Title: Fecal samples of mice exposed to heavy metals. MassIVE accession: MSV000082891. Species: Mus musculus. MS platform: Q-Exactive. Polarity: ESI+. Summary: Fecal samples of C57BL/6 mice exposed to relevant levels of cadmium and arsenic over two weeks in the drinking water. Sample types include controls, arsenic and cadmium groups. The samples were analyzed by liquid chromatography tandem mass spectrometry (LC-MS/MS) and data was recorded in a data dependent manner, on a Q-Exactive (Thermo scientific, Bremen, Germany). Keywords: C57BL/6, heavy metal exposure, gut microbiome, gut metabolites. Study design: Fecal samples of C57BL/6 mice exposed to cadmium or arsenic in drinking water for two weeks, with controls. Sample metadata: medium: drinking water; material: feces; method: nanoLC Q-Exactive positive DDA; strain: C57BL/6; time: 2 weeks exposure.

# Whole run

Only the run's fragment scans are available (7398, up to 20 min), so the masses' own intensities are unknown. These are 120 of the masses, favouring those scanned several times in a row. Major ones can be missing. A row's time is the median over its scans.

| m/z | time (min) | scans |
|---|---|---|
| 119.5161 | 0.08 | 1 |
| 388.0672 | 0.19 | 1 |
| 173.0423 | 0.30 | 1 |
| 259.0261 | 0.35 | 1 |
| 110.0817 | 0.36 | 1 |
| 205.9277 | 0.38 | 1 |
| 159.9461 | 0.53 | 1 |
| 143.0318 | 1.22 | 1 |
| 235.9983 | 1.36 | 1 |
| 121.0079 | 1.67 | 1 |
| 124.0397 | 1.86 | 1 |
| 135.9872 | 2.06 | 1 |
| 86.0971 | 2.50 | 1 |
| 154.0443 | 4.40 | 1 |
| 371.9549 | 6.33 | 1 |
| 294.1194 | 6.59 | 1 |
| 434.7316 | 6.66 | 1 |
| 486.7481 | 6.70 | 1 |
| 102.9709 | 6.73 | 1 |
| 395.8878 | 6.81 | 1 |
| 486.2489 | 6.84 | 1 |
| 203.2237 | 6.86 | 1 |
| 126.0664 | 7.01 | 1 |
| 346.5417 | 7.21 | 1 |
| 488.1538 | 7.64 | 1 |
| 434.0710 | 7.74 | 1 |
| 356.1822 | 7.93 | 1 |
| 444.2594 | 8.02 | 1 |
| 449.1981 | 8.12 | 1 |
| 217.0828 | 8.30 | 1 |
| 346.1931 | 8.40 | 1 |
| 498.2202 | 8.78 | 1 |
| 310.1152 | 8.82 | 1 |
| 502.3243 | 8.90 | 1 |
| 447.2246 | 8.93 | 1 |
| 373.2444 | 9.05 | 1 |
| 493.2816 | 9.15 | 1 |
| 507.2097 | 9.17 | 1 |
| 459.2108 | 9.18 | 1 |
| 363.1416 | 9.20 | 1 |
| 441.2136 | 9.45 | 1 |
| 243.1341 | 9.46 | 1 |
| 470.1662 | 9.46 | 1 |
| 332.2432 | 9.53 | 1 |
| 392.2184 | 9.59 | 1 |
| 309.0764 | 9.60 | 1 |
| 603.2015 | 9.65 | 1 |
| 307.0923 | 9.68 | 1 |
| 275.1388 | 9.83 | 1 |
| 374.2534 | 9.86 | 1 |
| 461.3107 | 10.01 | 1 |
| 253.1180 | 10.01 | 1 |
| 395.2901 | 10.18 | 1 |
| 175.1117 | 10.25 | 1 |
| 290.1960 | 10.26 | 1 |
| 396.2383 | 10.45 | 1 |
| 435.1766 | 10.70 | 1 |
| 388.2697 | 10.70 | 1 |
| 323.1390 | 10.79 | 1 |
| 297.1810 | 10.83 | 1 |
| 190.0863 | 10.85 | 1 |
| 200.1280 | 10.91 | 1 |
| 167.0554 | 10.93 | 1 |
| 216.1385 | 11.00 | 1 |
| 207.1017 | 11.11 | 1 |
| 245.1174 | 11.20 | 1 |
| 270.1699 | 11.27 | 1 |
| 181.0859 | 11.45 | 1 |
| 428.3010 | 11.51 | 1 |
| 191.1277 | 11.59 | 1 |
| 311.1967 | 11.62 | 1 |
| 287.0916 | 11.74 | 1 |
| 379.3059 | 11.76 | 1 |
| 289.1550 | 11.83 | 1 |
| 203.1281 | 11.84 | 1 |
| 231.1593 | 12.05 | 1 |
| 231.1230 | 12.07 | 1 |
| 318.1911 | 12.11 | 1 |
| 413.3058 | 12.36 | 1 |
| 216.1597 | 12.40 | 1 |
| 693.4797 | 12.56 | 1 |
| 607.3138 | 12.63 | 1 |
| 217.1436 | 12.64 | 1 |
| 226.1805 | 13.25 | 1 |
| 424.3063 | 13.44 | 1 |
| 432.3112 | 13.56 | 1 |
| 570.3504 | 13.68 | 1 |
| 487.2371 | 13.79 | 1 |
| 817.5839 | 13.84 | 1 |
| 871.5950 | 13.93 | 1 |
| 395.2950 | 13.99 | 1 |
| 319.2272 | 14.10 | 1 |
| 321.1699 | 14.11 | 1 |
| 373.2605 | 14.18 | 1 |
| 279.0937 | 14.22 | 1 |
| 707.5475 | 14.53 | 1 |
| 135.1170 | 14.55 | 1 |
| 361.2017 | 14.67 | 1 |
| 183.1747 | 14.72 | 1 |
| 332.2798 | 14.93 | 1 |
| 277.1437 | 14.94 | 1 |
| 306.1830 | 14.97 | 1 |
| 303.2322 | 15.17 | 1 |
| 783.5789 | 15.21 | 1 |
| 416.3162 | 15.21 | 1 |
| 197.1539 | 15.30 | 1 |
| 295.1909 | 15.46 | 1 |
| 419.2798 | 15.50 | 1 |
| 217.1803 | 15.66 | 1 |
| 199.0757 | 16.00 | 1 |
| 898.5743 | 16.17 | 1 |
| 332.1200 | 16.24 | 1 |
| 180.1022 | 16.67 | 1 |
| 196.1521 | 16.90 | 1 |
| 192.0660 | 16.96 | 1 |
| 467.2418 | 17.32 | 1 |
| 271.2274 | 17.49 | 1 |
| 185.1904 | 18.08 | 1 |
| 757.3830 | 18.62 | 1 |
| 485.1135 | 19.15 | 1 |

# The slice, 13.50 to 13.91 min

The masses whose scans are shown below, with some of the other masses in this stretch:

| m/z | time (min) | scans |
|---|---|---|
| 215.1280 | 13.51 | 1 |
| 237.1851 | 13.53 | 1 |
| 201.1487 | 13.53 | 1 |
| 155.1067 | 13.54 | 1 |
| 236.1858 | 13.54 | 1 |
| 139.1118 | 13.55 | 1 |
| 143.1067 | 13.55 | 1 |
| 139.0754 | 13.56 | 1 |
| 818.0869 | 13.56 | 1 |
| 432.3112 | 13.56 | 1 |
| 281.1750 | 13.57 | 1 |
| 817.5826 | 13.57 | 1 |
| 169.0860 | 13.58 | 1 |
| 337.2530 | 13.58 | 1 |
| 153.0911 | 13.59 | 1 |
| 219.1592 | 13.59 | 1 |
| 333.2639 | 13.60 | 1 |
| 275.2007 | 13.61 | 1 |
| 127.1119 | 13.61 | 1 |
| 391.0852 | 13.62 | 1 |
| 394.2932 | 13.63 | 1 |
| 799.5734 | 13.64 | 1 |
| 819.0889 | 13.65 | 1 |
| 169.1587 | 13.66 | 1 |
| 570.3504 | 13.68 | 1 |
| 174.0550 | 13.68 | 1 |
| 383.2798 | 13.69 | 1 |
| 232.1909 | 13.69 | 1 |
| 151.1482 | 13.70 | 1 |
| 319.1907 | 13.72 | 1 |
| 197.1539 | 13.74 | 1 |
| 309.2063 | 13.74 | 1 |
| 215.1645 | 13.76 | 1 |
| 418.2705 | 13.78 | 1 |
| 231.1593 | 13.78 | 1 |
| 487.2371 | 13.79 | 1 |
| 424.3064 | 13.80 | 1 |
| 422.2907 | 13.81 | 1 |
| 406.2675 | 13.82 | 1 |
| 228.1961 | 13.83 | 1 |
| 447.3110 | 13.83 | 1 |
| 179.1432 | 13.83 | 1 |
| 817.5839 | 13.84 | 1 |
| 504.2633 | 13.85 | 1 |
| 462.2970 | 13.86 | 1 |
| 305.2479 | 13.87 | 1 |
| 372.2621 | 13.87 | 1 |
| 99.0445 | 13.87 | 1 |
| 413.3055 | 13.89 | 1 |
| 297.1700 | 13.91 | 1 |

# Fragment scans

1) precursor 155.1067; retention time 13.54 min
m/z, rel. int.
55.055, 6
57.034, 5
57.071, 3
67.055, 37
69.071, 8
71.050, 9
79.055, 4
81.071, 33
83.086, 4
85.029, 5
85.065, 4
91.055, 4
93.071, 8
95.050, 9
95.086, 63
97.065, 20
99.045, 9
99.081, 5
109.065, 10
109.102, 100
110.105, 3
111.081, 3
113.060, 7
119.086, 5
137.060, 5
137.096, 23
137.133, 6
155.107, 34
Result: The ion is C9H15O2+. Estimated probability 1.00.
Peaks:
- 155.107 C9H15O2+ precursor
- 137.096 C9H13O+ (loss of H2O)
- 119.086 C9H11+ (loss of 2 H2O)
- 113.060 C6H9O2+ (loss of C3H6)
- 109.102 C8H13+ (loss of CH2O2)
- 109.065 C7H9O+ (loss of C2H6O)
- 99.081 C6H11O+ (loss of C3H4O)
- 99.045 C5H7O2+ (loss of C4H8)
- 97.065 C6H9O+ (loss of C3H6O)
- 95.086 C7H11+ (loss of C2H4O2)
- 95.050 C6H7O+ (loss of C3H8O)
- 93.071 C7H9+ (loss of C2H6O2)
- 85.029 C4H5O2+ (loss of C5H10)
- 83.086 C6H11+ (loss of C3H4O2)
- 81.071 C6H9+ (loss of C3H6O2)
- 71.050 C4H7O+ (loss of C5H8O)
- 69.071 C5H9+ (loss of C4H6O2)
- 67.055 C5H7+ (loss of C4H8O2)
- 57.034 C3H5O+ (loss of C6H10O)
- 55.055 C4H7+

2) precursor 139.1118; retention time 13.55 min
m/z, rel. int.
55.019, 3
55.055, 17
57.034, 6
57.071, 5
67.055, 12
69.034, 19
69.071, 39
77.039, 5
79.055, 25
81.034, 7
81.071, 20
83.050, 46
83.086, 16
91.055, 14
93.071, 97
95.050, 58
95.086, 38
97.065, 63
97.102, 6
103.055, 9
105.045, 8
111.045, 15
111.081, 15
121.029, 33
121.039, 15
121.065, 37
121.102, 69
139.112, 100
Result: The ion is C9H15O+. Estimated probability 1.00.
Peaks:
- 139.112 C9H15O+ precursor
- 121.102 C9H13+ (loss of H2O)
- 111.081 C7H11O+ (loss of C2H4)
- 97.102 C7H13+ (loss of C2H2O)
- 97.065 C6H9O+ (loss of C3H6)
- 95.086 C7H11+ (loss of C2H4O)
- 95.050 C6H7O+ (loss of C3H8)
- 93.071 C7H9+ (loss of C2H6O)
- 91.055 C7H7+
- 83.086 C6H11+ (loss of C3H4O)
- 83.050 C5H7O+ (loss of C4H8)
- 81.071 C6H9+ (loss of C3H6O)
- 81.034 C5H5O+ (loss of C4H10)
- 79.055 C6H7+ (loss of C3H8O)
- 77.039 C6H5+
- 69.071 C5H9+ (loss of C4H6O)
- 69.034 C4H5O+ (loss of C5H10)
- 67.055 C5H7+ (loss of C4H8O)
- 57.071 C4H9+ (loss of C5H6O)
- 57.034 C3H5O+ (loss of C6H10)
- 55.055 C4H7+ (loss of C5H8O)

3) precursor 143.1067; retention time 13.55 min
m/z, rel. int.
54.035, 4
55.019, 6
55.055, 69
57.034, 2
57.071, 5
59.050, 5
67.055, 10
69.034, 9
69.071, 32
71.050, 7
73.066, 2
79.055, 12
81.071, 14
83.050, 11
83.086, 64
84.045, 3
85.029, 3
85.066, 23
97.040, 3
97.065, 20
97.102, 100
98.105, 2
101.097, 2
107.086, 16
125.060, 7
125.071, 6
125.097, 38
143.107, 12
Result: Ion C8H15O2+, likely [M+H]+ of C8H14O2; structure open. Estimated probability 0.83.
Peaks:
- 143.107 C8H15O2+ precursor
- 125.097 C8H13O+ (loss of H2O)
- 107.086 C8H11+ (loss of 2 H2O)
- 97.102 C7H13+ (loss of CH2O2)
- 97.065 C6H9O+ (loss of C2H6O)
- 85.066 C5H9O+ (loss of C3H6O)
- 83.086 C6H11+ (loss of C2H4O2)
- 83.050 C5H7O+ (loss of C3H8O)
- 81.071 C6H9+ (loss of C2H6O2)
- 79.055 C6H7+
- 71.050 C4H7O+ (loss of C4H8O)
- 69.071 C5H9+ (loss of C3H6O2)
- 69.034 C4H5O+ (loss of C4H10O)
- 67.055 C5H7+ (loss of C3H8O2)
- 59.050 C3H7O+ (loss of C5H8O)
- 57.071 C4H9+ (loss of C4H6O2)
- 55.055 C4H7+ (loss of C4H8O2)
- 55.019 C3H3O+ (loss of C5H12O)

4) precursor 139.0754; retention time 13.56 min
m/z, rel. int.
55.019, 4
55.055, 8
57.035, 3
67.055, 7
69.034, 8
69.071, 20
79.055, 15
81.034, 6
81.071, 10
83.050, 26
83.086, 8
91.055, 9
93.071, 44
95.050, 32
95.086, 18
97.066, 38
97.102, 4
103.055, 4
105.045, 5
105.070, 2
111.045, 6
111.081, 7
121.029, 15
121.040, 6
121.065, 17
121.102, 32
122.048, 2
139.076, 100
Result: The ion is C8H11O2+. Estimated probability 1.00.
Peaks:
- 139.076 C8H11O2+ precursor
- 121.065 C8H9O+ (loss of H2O)
- 111.081 C7H11O+ (loss of CO)
- 111.045 C6H7O2+ (loss of C2H4)
- 103.055 C8H7+ (loss of 2 H2O)
- 97.066 C6H9O+ (loss of C2H2O)
- 95.086 C7H11+ (loss of CO2)
- 95.050 C6H7O+ (loss of C2H4O)
- 93.071 C7H9+ (loss of CH2O2)
- 91.055 C7H7+ (loss of CH4O2)
- 83.086 C6H11+ (loss of C2O2)
- 83.050 C5H7O+ (loss of C3H4O)
- 81.071 C6H9+ (loss of C2H2O2)
- 81.034 C5H5O+ (loss of C3H6O)
- 79.055 C6H7+ (loss of C2H4O2)
- 69.071 C5H9+ (loss of C3H2O2)
- 69.034 C4H5O+ (loss of C4H6O)
- 67.055 C5H7+ (loss of C3H4O2)
- 57.035 C3H5O+ (loss of C5H6O)
- 55.055 C4H7+ (loss of C4H4O2)
- 55.019 C3H3O+ (loss of C5H8O)

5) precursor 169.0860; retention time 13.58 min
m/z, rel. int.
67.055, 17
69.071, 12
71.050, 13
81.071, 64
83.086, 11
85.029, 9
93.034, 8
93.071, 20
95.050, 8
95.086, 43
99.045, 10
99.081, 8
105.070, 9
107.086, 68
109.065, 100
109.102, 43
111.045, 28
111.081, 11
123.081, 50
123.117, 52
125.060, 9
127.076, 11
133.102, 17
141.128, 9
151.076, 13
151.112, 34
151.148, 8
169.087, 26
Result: The ion is C9H13O3+. Estimated probability 0.99.
Peaks:
- 169.087 C9H13O3+ precursor
- 151.076 C9H11O2+ (loss of H2O)
- 127.076 C7H11O2+ (loss of C2H2O)
- 125.060 C7H9O2+ (loss of C2H4O)
- 123.081 C8H11O+ (loss of CH2O2)
- 111.081 C7H11O+ (loss of C2H2O2)
- 111.045 C6H7O2+ (loss of C3H6O)
- 109.065 C7H9O+ (loss of C2H4O2)
- 107.086 C8H11+ (loss of CH2O3)
- 105.070 C8H9+ (loss of CH2O2 + H2O)
- 99.081 C6H11O+ (loss of C3H2O2)
- 99.045 C5H7O2+ (loss of C4H6O)
- 95.086 C7H11+ (loss of C2H2O3)
- 95.050 C6H7O+ (loss of C3H6O2)
- 93.071 C7H9+ (loss of C2H4O3)
- 93.034 C6H5O+ (loss of C3H8O2)
- 85.029 C4H5O2+ (loss of C5H8O)
- 83.086 C6H11+ (loss of C3H2O3)
- 81.071 C6H9+ (loss of C3H4O3)
- 71.050 C4H7O+ (loss of C5H6O2)
- 69.071 C5H9+
- 67.055 C5H7+

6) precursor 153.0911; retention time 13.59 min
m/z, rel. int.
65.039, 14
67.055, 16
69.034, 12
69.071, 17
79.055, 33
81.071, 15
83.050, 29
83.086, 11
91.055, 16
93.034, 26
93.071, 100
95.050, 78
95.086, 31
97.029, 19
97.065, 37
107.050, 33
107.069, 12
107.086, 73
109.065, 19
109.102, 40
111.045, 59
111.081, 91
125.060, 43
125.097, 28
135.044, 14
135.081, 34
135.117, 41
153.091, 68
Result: The ion is C9H13O2+. Estimated probability 1.00.
Peaks:
- 153.091 C9H13O2+ precursor
- 135.081 C9H11O+ (loss of H2O)
- 125.097 C8H13O+ (loss of CO)
- 125.060 C7H9O2+ (loss of C2H4)
- 111.081 C7H11O+ (loss of C2H2O)
- 111.045 C6H7O2+ (loss of C3H6)
- 109.102 C8H13+ (loss of CO2)
- 109.065 C7H9O+ (loss of C2H4O)
- 107.086 C8H11+ (loss of CH2O2)
- 107.050 C7H7O+ (loss of C2H6O)
- 97.065 C6H9O+ (loss of C3H4O)
- 97.029 C5H5O2+ (loss of C4H8)
- 95.086 C7H11+ (loss of C2H2O2)
- 95.050 C6H7O+ (loss of C3H6O)
- 93.071 C7H9+ (loss of C2H4O2)
- 93.034 C6H5O+ (loss of C3H8O)
- 91.055 C7H7+ (loss of C2H6O2)
- 83.086 C6H11+ (loss of C3H2O2)
- 83.050 C5H7O+ (loss of C4H6O)
- 81.071 C6H9+ (loss of C3H4O2)
- 79.055 C6H7+ (loss of C3H6O2)
- 69.071 C5H9+ (loss of C4H4O2)
- 69.034 C4H5O+ (loss of C5H8O)
- 67.055 C5H7+ (loss of C4H6O2)
- 65.039 C5H5+ (loss of C4H8O2)

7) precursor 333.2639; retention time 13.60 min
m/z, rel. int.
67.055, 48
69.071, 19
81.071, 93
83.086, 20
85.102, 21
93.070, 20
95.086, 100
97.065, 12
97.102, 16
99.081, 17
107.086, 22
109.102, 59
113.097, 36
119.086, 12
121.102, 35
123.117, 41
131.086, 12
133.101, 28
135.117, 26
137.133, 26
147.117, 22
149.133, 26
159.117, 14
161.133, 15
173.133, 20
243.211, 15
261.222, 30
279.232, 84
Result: Ion C18H37O5+, likely [M+H]+ of C18H36O5; structure open. Estimated probability 0.98. Likely class: Fatty Acyls.
Peaks:
- 279.232 C18H31O2+ (loss of 3 H2O)
- 261.222 C18H29O+
- 243.211 C18H27+
- 173.133 C13H17+
- 161.133 C12H17+
- 159.117 C12H15+
- 149.133 C11H17+
- 147.117 C11H15+
- 137.133 C10H17+
- 135.117 C10H15+
- 133.101 C10H13+
- 131.086 C10H11+
- 123.117 C9H15+
- 121.102 C9H13+
- 119.086 C9H11+
- 113.097 C7H13O+
- 109.102 C8H13+
- 107.086 C8H11+
- 99.081 C6H11O+
- 97.102 C7H13+
- 97.065 C6H9O+
- 95.086 C7H11+
- 93.070 C7H9+
- 85.102 C6H13+
- 83.086 C6H11+
- 81.071 C6H9+
- 69.071 C5H9+
- 67.055 C5H7+
Possible structures for C18H36O5 [M+H]+ (probability):
- CCCCCC(O)C(O)CC(O)CCCCCCCCC(=O)O (in silico), p=0.05
- 9,10,13-trihydroxystearic acid, CCCCCC(O)CCC(O)C(O)CCCCCCCC(=O)O, p=0.04
- 9,12,13-trihydroxyoctadecanoic acid, CCCCCC(O)C(O)CCC(O)CCCCCCCC(=O)O (in silico), p=0.03
- something else, p=0.88

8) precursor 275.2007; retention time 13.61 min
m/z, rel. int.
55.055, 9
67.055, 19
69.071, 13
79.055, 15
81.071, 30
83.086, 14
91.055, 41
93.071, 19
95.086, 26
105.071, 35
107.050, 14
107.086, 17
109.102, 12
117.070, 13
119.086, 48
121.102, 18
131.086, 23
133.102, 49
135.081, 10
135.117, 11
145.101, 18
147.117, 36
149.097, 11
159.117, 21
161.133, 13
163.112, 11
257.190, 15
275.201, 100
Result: The ion is C18H27O2+. Estimated probability 1.00. Likely class: Fatty Acyls. May be an in-source fragment.
Peaks:
- 275.201 C18H27O2+ precursor
- 257.190 C18H25O+ (loss of H2O)
- 163.112 C11H15O+
- 161.133 C12H17+
- 159.117 C12H15+
- 149.097 C10H13O+
- 147.117 C11H15+
- 145.101 C11H13+
- 135.117 C10H15+
- 135.081 C9H11O+
- 133.102 C10H13+
- 131.086 C10H11+
- 121.102 C9H13+
- 119.086 C9H11+
- 117.070 C9H9+
- 109.102 C8H13+
- 107.086 C8H11+
- 107.050 C7H7O+
- 105.071 C8H9+
- 95.086 C7H11+
- 93.071 C7H9+
- 91.055 C7H7+
- 83.086 C6H11+
- 81.071 C6H9+
- 79.055 C6H7+
- 69.071 C5H9+
- 67.055 C5H7+
- 55.055 C4H7+

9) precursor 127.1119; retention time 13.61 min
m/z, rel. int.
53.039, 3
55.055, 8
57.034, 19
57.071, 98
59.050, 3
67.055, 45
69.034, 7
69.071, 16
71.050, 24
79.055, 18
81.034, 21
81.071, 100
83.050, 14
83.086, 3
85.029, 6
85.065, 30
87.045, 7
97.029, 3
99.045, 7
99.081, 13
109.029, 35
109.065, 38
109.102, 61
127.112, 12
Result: The ion is C8H15O+. May be an in-source fragment. Estimated probability 1.00.
Peaks:
- 127.112 C8H15O+ precursor
- 109.102 C8H13+ (loss of H2O)
- 99.081 C6H11O+ (loss of C2H4)
- 85.065 C5H9O+ (loss of C3H6)
- 83.050 C5H7O+ (loss of C3H8)
- 81.071 C6H9+ (loss of C2H6O)
- 79.055 C6H7+
- 71.050 C4H7O+ (loss of C4H8)
- 69.071 C5H9+ (loss of C3H6O)
- 69.034 C4H5O+ (loss of C4H10)
- 67.055 C5H7+ (loss of C3H8O)
- 57.071 C4H9+ (loss of C4H6O)
- 57.034 C3H5O+ (loss of C5H10)
- 55.055 C4H7+ (loss of C4H8O)

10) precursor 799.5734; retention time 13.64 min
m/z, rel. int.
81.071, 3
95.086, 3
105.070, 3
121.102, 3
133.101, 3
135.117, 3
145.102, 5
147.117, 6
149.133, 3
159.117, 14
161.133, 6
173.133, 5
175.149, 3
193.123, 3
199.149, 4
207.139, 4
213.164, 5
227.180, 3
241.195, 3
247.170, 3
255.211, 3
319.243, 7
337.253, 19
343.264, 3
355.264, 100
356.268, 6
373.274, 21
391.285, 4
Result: Ion formula probably C48H79O9+. Another ion of the same compound would help confirm this. Estimated probability 0.75.
Peaks:
- 373.274 C24H37O3+
- 355.264 C24H35O2+
- 337.253 C24H33O+
- 319.243 C24H31+
- 213.164 C16H21+
- 199.149 C15H19+
- 173.133 C13H17+
- 161.133 C12H17+
- 159.117 C12H15+
- 147.117 C11H15+
- 145.102 C11H13+

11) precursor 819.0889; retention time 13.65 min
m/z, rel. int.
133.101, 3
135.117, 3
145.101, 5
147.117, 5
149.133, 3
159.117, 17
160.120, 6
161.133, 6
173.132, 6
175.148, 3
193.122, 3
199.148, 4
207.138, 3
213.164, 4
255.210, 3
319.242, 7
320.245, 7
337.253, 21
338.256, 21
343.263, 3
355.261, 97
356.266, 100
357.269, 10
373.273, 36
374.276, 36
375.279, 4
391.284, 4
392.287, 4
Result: By mass alone: 173.132 C13H17+, 161.133 C12H17+, 159.117 C12H15+.

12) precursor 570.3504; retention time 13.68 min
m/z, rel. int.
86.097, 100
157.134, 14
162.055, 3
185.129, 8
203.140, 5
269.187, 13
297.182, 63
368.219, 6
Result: By mass alone: 86.097 C5H12N+. Possible markers: 86.097 (leucine or isoleucine immonium).

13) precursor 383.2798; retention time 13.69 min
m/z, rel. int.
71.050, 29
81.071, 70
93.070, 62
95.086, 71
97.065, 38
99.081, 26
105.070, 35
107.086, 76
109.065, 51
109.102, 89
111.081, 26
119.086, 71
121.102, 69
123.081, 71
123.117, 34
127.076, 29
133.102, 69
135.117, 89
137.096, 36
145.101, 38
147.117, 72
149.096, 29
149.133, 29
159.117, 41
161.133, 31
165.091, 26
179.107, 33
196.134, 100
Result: Ion C22H39O5+, likely [M+H]+ of C22H38O5; structure open. Estimated probability 0.91.
Peaks:
- 179.107 C11H15O2+
- 165.091 C10H13O2+
- 161.133 C12H17+
- 159.117 C12H15+
- 149.133 C11H17+
- 149.096 C10H13O+
- 147.117 C11H15+
- 145.101 C11H13+
- 137.096 C9H13O+
- 135.117 C10H15+
- 133.102 C10H13+
- 127.076 C7H11O2+
- 123.117 C9H15+
- 123.081 C8H11O+
- 121.102 C9H13+
- 119.086 C9H11+
- 111.081 C7H11O+
- 109.102 C8H13+
- 109.065 C7H9O+
- 107.086 C8H11+
- 105.070 C8H9+
- 99.081 C6H11O+
- 97.065 C6H9O+
- 95.086 C7H11+
- 93.070 C7H9+
- 81.071 C6H9+
- 71.050 C4H7O+

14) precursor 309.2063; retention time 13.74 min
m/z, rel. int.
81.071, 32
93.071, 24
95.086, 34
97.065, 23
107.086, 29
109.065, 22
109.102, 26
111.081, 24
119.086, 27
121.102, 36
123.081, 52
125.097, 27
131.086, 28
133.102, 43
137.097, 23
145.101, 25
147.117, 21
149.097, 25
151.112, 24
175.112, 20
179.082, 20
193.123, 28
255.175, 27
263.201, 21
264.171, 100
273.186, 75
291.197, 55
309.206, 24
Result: The ion is C18H29O4+. Estimated probability 0.99.
Peaks:
- 309.206 C18H29O4+ precursor
- 291.197 C18H27O3+ (loss of H2O)
- 273.186 C18H25O2+ (loss of 2 H2O)
- 263.201 C17H27O2+ (loss of CH2O2)
- 255.175 C18H23O+ (loss of 3 H2O)
- 193.123 C12H17O2+
- 175.112 C12H15O+
- 151.112 C10H15O+
- 149.097 C10H13O+
- 147.117 C11H15+
- 145.101 C11H13+
- 137.097 C9H13O+
- 133.102 C10H13+
- 131.086 C10H11+
- 125.097 C8H13O+
- 123.081 C8H11O+
- 121.102 C9H13+
- 119.086 C9H11+
- 111.081 C7H11O+
- 109.102 C8H13+
- 109.065 C7H9O+
- 107.086 C8H11+
- 97.065 C6H9O+
- 95.086 C7H11+
- 93.071 C7H9+
- 81.071 C6H9+

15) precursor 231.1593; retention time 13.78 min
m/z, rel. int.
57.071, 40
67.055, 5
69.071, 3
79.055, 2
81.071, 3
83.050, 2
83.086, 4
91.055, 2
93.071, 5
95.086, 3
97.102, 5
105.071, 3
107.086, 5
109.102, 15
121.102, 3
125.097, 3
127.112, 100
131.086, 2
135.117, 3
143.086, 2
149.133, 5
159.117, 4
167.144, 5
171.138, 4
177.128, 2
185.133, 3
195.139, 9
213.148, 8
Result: Ion C12H23O4+, likely [M+H]+ of C12H22O4; structure open. Estimated probability 0.99.
Peaks:
- 213.148 C12H21O3+ (loss of H2O)
- 195.139 C12H19O2+ (loss of 2 H2O)
- 171.138 C10H19O2+ (loss of C2H4O2)
- 167.144 C11H19O+ (loss of CH2O2 + H2O)
- 149.133 C11H17+
- 127.112 C8H15O+
- 109.102 C8H13+
- 107.086 C8H11+
- 97.102 C7H13+
- 93.071 C7H9+
- 67.055 C5H7+
- 57.071 C4H9+
Possible structures for C12H22O4 [M+H]+ (probability):
- CCCCCCCC(=O)CC(O)CC(=O)O (in silico), p=0.19
- something else, p=0.81

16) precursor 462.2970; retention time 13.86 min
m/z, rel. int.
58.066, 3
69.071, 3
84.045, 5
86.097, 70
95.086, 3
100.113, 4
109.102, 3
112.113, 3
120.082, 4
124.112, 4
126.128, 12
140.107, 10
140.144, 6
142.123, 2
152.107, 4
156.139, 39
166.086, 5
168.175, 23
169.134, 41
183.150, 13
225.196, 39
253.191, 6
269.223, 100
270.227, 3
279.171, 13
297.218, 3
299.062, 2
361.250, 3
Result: Ion C25H40N3O5+, likely [M+H]+ of C25H39N3O5; structure open. Estimated probability 0.76.
Peaks:
- 279.171 C15H23N2O3+
- 269.223 C15H29N2O2+
- 253.191 C14H25N2O2+
- 225.196 C13H25N2O+
- 183.150 C10H19N2O+
- 169.134 C9H17N2O+
- 168.175 C11H22N+
- 166.086 C9H12NO2+
- 156.139 C9H18NO+
- 152.107 C9H14NO+
- 140.144 C9H18N+
- 140.107 C8H14NO+
- 126.128 C8H16N+
- 86.097 C5H12N+
- 84.045 C4H6NO+

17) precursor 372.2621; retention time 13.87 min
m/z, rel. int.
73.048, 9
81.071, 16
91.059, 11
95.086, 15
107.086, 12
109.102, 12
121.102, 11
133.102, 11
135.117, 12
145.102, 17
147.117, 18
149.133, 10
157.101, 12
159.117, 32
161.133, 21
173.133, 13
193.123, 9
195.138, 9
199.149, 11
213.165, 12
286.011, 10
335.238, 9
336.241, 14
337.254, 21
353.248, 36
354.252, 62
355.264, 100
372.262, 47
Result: Ion formula probably C24H35O3+. The selected precursor is its M+1 isotope peak. Estimated probability 0.87.

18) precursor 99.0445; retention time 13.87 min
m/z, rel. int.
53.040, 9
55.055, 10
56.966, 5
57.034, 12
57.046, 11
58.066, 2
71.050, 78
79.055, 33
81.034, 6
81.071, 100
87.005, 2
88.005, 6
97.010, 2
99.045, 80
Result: Ion formula probably C5H7O2+.

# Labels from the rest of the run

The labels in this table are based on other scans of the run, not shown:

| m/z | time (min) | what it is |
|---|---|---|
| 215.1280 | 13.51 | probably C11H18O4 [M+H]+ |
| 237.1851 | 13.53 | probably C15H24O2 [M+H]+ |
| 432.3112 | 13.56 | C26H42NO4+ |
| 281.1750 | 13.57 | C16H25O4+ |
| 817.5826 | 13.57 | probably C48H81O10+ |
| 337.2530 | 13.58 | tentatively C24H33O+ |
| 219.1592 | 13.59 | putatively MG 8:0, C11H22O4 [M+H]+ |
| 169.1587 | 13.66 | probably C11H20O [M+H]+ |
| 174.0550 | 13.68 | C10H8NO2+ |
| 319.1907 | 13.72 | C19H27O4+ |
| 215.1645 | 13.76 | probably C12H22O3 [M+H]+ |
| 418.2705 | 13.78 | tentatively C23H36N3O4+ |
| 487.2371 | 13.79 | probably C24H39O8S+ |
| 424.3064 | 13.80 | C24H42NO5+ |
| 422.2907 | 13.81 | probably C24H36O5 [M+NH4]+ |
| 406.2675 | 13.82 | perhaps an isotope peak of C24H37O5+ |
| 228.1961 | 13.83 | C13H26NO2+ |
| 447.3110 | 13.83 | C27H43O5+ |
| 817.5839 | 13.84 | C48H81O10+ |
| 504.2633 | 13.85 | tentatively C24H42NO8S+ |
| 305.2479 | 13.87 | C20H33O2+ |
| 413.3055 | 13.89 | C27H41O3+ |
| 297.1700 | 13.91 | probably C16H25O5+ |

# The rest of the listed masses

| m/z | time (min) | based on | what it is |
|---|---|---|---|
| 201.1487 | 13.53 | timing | probably [M+H-H2O]+ of the molecule that gives 219.1592 (putatively MG 8:0) |
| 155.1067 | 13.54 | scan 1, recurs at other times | C9H15O2+ (perhaps background, or a peak's tail) |
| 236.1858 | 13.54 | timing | probably [M+NH4]+ of the molecule that gives 219.1592 (putatively MG 8:0) |
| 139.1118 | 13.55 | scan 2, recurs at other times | C9H15O+ (perhaps background, or a peak's tail) |
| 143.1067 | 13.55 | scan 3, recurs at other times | probably C8H14O2 [M+H]+ (perhaps background, or a peak's tail) |
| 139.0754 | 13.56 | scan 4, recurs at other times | C8H11O2+ (perhaps background, or a peak's tail) |
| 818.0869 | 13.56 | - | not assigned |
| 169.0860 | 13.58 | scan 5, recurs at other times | C9H13O3+ (perhaps background, or a peak's tail) |
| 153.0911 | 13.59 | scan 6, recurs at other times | C9H13O2+ (perhaps background, or a peak's tail) |
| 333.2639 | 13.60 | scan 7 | probably C18H36O5 [M+H]+ |
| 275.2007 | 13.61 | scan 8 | C18H27O2+ |
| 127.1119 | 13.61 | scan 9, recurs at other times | C8H15O+ (perhaps background, or a peak's tail) |
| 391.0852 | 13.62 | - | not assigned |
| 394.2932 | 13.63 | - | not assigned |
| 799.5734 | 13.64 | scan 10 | tentatively C48H79O9+ |
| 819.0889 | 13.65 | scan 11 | not assigned |
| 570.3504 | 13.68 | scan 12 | not assigned |
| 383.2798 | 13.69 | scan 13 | probably C22H38O5 [M+H]+ |
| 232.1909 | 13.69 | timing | probably [M+NH4]+ of the molecule that gives 215.1645 (C12H22O3) |
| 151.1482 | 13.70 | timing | probably [M+H-H2O]+ of the molecule that gives 169.1587 (C11H20O) |
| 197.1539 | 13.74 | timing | probably [M+H-H2O]+ of the molecule that gives 215.1645 (C12H22O3) |
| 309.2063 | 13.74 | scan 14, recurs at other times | C18H29O4+ (perhaps background, or a peak's tail) |
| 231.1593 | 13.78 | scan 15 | probably C12H22O4 [M+H]+ |
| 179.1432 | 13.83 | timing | probably [M+H-2H2O]+ of the molecule that gives 215.1645 (C12H22O3) |
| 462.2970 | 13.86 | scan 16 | probably C25H39N3O5 [M+H]+ |
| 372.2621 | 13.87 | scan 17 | perhaps an isotope peak of C24H35O3+ |
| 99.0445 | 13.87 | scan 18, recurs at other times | tentatively C5H7O2+ (perhaps background, or a peak's tail) |

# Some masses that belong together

- At 13.59 min, 3 masses probably come from one molecule, putatively MG 8:0 (C11H22O4): 219.1592 [M+H]+, 236.1858 [M+NH4]+ and 201.1487 [M+H-H2O]+.
- At 13.66 min, 2 masses probably come from one molecule, C11H20O: 169.1587 [M+H]+ and 151.1482 [M+H-H2O]+.
- At 13.76 min, 4 masses probably come from one molecule, C12H22O3: 215.1645 [M+H]+, 232.1909 [M+NH4]+, 197.1539 [M+H-H2O]+ and 179.1432 [M+H-2H2O]+.